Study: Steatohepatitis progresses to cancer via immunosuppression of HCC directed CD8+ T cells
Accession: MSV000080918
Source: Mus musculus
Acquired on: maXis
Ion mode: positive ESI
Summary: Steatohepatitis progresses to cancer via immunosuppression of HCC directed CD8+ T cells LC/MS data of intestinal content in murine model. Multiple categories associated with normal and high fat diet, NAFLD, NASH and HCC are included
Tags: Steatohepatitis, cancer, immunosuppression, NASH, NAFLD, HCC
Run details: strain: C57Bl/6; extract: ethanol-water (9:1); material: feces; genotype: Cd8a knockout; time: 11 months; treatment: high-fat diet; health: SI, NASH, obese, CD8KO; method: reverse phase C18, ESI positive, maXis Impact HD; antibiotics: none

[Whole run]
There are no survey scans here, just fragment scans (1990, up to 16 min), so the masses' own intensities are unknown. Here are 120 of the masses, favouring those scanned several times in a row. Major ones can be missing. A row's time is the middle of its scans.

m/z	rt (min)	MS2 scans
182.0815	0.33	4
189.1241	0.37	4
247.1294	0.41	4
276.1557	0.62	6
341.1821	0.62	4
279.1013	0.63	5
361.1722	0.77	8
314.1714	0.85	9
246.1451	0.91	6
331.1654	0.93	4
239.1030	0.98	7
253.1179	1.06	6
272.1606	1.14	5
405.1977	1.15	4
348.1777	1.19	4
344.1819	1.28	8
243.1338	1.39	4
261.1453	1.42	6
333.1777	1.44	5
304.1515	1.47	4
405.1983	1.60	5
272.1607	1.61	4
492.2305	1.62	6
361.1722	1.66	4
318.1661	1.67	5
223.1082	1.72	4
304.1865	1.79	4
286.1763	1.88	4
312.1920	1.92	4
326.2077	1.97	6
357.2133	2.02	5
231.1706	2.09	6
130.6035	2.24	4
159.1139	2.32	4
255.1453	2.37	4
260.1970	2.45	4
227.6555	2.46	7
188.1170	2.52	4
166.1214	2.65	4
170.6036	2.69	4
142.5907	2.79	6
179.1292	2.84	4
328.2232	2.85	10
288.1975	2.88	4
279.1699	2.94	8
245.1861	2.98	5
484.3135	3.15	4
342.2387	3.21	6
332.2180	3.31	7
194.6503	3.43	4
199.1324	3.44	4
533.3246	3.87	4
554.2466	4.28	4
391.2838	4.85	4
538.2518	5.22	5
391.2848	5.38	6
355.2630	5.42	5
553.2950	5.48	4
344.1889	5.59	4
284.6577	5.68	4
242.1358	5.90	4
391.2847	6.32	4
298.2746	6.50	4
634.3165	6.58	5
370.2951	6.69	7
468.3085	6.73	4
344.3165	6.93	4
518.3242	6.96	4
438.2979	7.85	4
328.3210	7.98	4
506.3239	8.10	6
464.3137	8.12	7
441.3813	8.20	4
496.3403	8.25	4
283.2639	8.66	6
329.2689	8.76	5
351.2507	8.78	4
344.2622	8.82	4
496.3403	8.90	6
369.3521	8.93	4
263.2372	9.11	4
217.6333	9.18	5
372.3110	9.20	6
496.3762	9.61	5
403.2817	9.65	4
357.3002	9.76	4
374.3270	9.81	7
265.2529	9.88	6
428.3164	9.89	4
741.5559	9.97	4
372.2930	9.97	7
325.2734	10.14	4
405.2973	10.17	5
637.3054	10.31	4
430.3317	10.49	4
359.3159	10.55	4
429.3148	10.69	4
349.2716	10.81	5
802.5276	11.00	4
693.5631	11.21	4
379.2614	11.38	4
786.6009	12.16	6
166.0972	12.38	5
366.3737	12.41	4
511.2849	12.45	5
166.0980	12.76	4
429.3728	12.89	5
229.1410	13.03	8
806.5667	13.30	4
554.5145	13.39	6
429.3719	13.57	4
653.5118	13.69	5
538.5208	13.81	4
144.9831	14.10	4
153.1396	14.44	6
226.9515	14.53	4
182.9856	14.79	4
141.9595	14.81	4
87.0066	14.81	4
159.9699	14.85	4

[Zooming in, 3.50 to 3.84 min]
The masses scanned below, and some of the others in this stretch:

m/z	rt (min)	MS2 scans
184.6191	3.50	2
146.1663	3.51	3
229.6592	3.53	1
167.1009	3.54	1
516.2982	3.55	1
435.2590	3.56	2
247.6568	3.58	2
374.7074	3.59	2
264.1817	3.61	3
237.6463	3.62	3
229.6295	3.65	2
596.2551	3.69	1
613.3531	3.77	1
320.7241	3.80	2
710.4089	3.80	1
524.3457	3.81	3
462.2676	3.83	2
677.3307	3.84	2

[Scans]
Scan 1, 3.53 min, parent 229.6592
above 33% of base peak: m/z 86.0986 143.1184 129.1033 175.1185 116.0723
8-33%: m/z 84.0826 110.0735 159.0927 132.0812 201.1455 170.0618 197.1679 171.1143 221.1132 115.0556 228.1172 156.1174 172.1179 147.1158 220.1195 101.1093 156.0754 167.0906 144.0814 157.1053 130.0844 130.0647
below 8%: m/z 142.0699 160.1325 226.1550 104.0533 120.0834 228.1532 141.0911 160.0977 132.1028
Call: No confident match or formula.

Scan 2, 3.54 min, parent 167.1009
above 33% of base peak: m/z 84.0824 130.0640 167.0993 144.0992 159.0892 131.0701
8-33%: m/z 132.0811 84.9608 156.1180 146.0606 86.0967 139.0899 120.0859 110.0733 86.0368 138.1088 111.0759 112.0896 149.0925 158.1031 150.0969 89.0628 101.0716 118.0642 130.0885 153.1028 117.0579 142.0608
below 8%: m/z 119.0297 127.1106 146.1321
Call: Unknown.

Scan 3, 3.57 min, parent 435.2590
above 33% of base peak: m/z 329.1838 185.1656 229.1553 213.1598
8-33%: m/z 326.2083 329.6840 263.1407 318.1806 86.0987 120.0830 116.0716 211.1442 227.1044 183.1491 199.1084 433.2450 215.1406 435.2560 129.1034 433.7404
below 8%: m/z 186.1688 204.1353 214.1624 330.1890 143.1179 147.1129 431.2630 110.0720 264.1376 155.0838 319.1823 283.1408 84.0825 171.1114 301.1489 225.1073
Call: Likely formula C22H34N4O5 ([M+H]+, ion C22H35N4O5+). Likely class: Polypeptides. A better scan would help confirm this.
Peaks: 110.0720 C5H8N3+; 116.0716 C5H10NO2+; 129.1034 C6H13N2O+; 143.1179 C7H15N2O+; 147.1129 C6H15N2O2+; 183.1491 C10H19N2O+; 185.1656 C10H21N2O+; 199.1084 C9H15N2O3+; 204.1353 C8H18N3O3+; 211.1442 C11H19N2O2+; 213.1598 C11H21N2O2+; 215.1406 C10H19N2O3+; 227.1044 C10H15N2O4+; 229.1553 C11H21N2O3+; 263.1407 C14H19N2O3+; 283.1408 C12H19N4O4+; 318.1806 C17H24N3O3+; 326.2083 C16H28N3O4+; 329.1838 C14H25N4O5+

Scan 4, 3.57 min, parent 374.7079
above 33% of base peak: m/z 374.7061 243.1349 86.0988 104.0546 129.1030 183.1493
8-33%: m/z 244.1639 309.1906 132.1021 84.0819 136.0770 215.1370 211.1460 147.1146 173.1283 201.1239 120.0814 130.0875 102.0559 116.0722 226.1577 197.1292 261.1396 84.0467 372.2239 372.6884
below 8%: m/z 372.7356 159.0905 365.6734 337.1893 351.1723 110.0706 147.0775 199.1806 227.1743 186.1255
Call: Fragments with one fitting formula: 136.0770 C8H10NO+, 130.0875 C6H12NO2+, 129.1030 C6H13N2O+, 120.0814 C8H10N+, 102.0559 C4H8NO2+, 84.0819 C5H10N+.

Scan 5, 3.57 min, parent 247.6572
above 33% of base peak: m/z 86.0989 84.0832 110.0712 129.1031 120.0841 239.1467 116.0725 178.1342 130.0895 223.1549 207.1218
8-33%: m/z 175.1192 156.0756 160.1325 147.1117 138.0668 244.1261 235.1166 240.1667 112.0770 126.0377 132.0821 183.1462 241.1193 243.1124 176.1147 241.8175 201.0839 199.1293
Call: No confident match or formula.

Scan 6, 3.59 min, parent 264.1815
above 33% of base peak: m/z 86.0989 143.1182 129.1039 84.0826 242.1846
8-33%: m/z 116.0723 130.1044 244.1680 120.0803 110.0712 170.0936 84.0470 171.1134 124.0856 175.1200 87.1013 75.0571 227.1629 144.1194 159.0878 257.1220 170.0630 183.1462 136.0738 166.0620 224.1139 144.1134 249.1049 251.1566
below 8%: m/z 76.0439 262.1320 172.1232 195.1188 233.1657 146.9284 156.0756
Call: Fragments with one fitting formula: 144.1134 C6H14N3O+, 110.0712 C5H8N3+.

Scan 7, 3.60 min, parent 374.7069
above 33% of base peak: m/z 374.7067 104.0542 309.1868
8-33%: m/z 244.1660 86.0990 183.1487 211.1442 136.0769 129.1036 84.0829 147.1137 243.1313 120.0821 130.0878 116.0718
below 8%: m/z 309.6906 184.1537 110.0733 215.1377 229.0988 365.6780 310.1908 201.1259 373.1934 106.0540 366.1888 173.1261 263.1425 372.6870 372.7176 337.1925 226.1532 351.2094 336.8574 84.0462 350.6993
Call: Fragments with one fitting formula: 136.0769 C8H10NO+, 129.1036 C6H13N2O+, 120.0821 C8H10N+, 116.0718 C5H10NO2+.

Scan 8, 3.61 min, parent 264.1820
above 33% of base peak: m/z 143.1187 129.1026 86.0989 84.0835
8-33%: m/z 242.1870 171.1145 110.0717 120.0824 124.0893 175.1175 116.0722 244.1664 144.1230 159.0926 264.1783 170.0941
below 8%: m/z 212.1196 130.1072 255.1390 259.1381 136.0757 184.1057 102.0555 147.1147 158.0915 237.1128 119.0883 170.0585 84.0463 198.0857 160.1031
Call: Fragments with one fitting formula: 159.0926 C10H11N2+, 143.1187 C7H15N2O+, 102.0555 C4H8NO2+.

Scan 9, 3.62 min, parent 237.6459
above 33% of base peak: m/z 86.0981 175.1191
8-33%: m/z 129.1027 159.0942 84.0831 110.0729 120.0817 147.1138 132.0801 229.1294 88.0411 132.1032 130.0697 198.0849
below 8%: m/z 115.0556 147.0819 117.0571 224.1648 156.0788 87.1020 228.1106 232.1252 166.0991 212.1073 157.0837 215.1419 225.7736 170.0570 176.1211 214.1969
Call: Unassigned.

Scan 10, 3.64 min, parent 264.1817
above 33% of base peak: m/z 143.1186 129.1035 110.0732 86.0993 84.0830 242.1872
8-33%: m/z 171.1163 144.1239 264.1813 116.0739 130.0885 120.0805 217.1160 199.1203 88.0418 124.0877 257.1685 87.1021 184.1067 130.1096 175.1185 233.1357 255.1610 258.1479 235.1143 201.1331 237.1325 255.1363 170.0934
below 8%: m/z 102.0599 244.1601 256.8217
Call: Fragments with one fitting formula: 143.1186 C7H15N2O+, 129.1035 C6H13N2O+.

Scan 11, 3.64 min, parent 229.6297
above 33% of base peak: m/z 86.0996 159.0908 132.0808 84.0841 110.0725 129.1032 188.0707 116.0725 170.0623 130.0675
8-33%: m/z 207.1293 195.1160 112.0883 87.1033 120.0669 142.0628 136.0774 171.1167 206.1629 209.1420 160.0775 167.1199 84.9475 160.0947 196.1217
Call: No confident match or formula.

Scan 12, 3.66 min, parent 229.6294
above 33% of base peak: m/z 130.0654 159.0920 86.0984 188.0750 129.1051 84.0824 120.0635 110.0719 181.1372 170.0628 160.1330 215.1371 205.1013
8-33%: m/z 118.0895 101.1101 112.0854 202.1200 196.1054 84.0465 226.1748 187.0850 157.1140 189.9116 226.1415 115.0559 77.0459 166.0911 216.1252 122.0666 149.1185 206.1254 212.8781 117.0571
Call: Unknown.

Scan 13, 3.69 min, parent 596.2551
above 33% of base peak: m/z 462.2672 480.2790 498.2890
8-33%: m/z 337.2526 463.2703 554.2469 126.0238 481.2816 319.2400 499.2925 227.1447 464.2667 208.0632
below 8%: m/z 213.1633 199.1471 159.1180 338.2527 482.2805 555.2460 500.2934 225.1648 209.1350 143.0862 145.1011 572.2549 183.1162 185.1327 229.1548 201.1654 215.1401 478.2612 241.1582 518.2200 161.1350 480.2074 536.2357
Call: [M+H]+ of C26H45NO10S2; a weak lead is 3-Sulfocholyltaurine, CC(CCC(=O)NCCS(=O)(=O)O)C1CCC2C3C(O)CC4CC(OS(=O)(=O)O)CCC4(C)C3CC(O)C12C or something close to it. Likely class: Steroids and steroid derivatives.
Structure candidates for C26H45NO10S2 [M+H]+, most likely first: 3-Sulfocholyltaurine, CC(CCC(=O)NCCS(=O)(=O)O)C1CCC2C3C(O)CC4CC(OS(=O)(=O)O)CCC4(C)C3CC(O)C12C 32%; CC(CCC(=O)NCCS(=O)(=O)O)C1CCC2C3C(OS(=O)(=O)O)CC4CC(O)CCC4(C)C3CC(O)C12C 7%; CC(CCC(=O)NCCS(=O)(=O)O)C1CCC2C3C(OS(=O)(=O)O)C(O)C4CC(O)CCC4(C)C3CCC12C 3%; not listed 58%
Peaks: 143.0862 C11H11+; 145.1011 C11H13+; 159.1180 C12H15+; 225.1648 C17H21+; 227.1447 C16H19O+; 337.2526 C24H33O+; 338.2527 C20H36NOS+; 464.2667 C25H38NO7+; 498.2890 C26H44NO6S+ loss of H2O4S; 554.2469 C24H44NO9S2+ loss of C2H2O

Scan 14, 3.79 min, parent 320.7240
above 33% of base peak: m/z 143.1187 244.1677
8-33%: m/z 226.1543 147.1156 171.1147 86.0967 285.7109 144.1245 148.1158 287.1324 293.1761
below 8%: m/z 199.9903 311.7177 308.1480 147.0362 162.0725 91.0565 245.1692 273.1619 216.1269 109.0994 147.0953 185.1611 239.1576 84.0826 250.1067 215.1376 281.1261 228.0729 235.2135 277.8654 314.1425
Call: Fragments with one fitting formula: 86.0967 C5H12N+.

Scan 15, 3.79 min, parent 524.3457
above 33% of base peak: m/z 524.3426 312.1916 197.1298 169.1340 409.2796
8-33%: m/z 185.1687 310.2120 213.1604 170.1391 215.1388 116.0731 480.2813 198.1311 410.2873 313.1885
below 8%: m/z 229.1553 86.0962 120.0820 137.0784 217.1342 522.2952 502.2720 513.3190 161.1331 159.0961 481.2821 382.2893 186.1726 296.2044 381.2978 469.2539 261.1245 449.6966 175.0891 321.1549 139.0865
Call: Fragments with one fitting formula: 161.1331 C12H17+, 120.0820 C8H10N+, 86.0962 C5H12N+.

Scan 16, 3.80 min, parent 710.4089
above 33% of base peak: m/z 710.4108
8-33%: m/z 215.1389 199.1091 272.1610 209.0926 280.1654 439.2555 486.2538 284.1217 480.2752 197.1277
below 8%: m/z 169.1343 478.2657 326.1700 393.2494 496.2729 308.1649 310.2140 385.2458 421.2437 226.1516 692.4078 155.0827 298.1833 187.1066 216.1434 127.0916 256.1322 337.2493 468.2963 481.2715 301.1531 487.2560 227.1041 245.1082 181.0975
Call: [M+H]+ of C33H55N7O10; a weak lead is CC(C)CC(NC(=O)C(NC(=O)C1CCCN1C(=O)C(N)CCC(=O)O)C(C)C)C(=O)NCC(=O)N1CCCC1C(=O)NC(C(=O)O)C(C)C or something close to it. Likely class: Polypeptides.
Structure candidates for C33H55N7O10 [M+H]+, most likely first: CC(C)CC(NC(=O)C(NC(=O)C1CCCN1C(=O)C(N)CCC(=O)O)C(C)C)C(=O)NCC(=O)N1CCCC1C(=O)NC(C(=O)O)C(C)C 36%; not listed 64%
Peaks: 155.0827 C7H11N2O2+; 169.1343 C9H17N2O+; 181.0975 C9H13N2O2+; 197.1277 C8H15N5O+•; 199.1091 C9H15N2O3+; 209.0926 C10H13N2O3+; 226.1516 C6H20N5O4+; 245.1082 C17H13N2+; 256.1322 C12H14N7+; 272.1610 C12H22N3O4+; 284.1217 C7H18N5O7+; 298.1833 C8H24N7O5+; 308.1649 C20H22NO2+; 310.2140 C16H28N3O3+; 337.2493 C19H33N2O3+; 480.2752 C26H40O8+•; 481.2715 C25H39NO8+•; 486.2538 C16H36N7O10+; 496.2729 C18H38N7O9+; 710.4108 precursor

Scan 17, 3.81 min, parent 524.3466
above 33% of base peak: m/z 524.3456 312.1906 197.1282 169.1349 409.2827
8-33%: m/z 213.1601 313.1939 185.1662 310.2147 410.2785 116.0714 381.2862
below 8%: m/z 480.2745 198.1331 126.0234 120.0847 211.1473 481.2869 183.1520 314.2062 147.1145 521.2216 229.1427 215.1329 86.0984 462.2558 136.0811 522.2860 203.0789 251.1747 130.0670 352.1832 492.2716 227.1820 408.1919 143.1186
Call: Likely formula C26H45N5O6 ([M+H]+, ion C26H46N5O6+).
Structure candidates for C26H45N5O6 [M+H]+, most likely first: CC(C)CC(NC(=O)C(N)C(C)C)C(=O)N1CCCC1C(=O)NC(C(=O)N1CCCC1C(=O)O)C(C)C 7%; CCC(C)C(NC(=O)C(N)C(C)C)C(=O)N1CCCC1C(=O)NC(C(=O)N1CCCC1C(=O)O)C(C)C (in silico) 3%; not listed 90%
Peaks: 116.0714 C5H10NO2+; 143.1186 C7H15N2O+; 169.1349 C9H17N2O+; 185.1662 C10H21N2O+; 203.0789 C6H11N4O4+; 213.1601 C11H21N2O2+; 310.2147 C16H28N3O3+; 312.1906 C10H26N5O6+; 314.2062 C10H28N5O6+; 381.2862 C20H37N4O3+; 409.2827 C21H37N4O4+; 410.2785 C20H36N5O4+; 524.3456 precursor

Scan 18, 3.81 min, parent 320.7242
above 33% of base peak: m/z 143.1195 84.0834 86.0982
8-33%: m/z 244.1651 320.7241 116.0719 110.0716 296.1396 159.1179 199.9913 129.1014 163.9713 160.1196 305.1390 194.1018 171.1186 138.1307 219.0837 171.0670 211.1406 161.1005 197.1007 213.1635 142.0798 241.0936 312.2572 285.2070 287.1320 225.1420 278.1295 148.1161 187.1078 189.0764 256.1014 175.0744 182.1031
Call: Fragments with one fitting formula: 116.0719 C5H10NO2+, 110.0716 C5H8N3+.

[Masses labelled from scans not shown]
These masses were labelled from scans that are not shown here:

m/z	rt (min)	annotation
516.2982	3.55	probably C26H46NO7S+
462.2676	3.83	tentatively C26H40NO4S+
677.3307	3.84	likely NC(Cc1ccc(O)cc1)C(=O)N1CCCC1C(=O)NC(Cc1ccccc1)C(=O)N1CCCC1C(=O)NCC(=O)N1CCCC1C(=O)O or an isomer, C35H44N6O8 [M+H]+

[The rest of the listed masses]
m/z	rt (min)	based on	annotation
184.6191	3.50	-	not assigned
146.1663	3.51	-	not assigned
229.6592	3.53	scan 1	not assigned
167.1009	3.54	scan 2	not assigned
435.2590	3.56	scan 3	probably C22H34N4O5 [M+H]+
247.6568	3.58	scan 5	not assigned
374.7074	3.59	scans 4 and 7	not assigned
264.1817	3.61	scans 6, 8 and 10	not assigned
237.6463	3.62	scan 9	not assigned
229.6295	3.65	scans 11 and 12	not assigned
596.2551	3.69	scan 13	tentatively 3-Sulfocholyltaurine or an isomer, C26H45NO10S2 [M+H]+
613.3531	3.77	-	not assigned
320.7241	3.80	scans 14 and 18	not assigned
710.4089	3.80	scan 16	tentatively CC(C)CC(NC(=O)C(NC(=O)C1CCCN1C(=O)C(N)CCC(=O)O)C(C)C)C(=O)NCC(=O)N1CCCC1C(=O)NC(C(=O)O)C(C)C or an isomer, C33H55N7O10 [M+H]+
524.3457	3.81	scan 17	probably C26H45N5O6 [M+H]+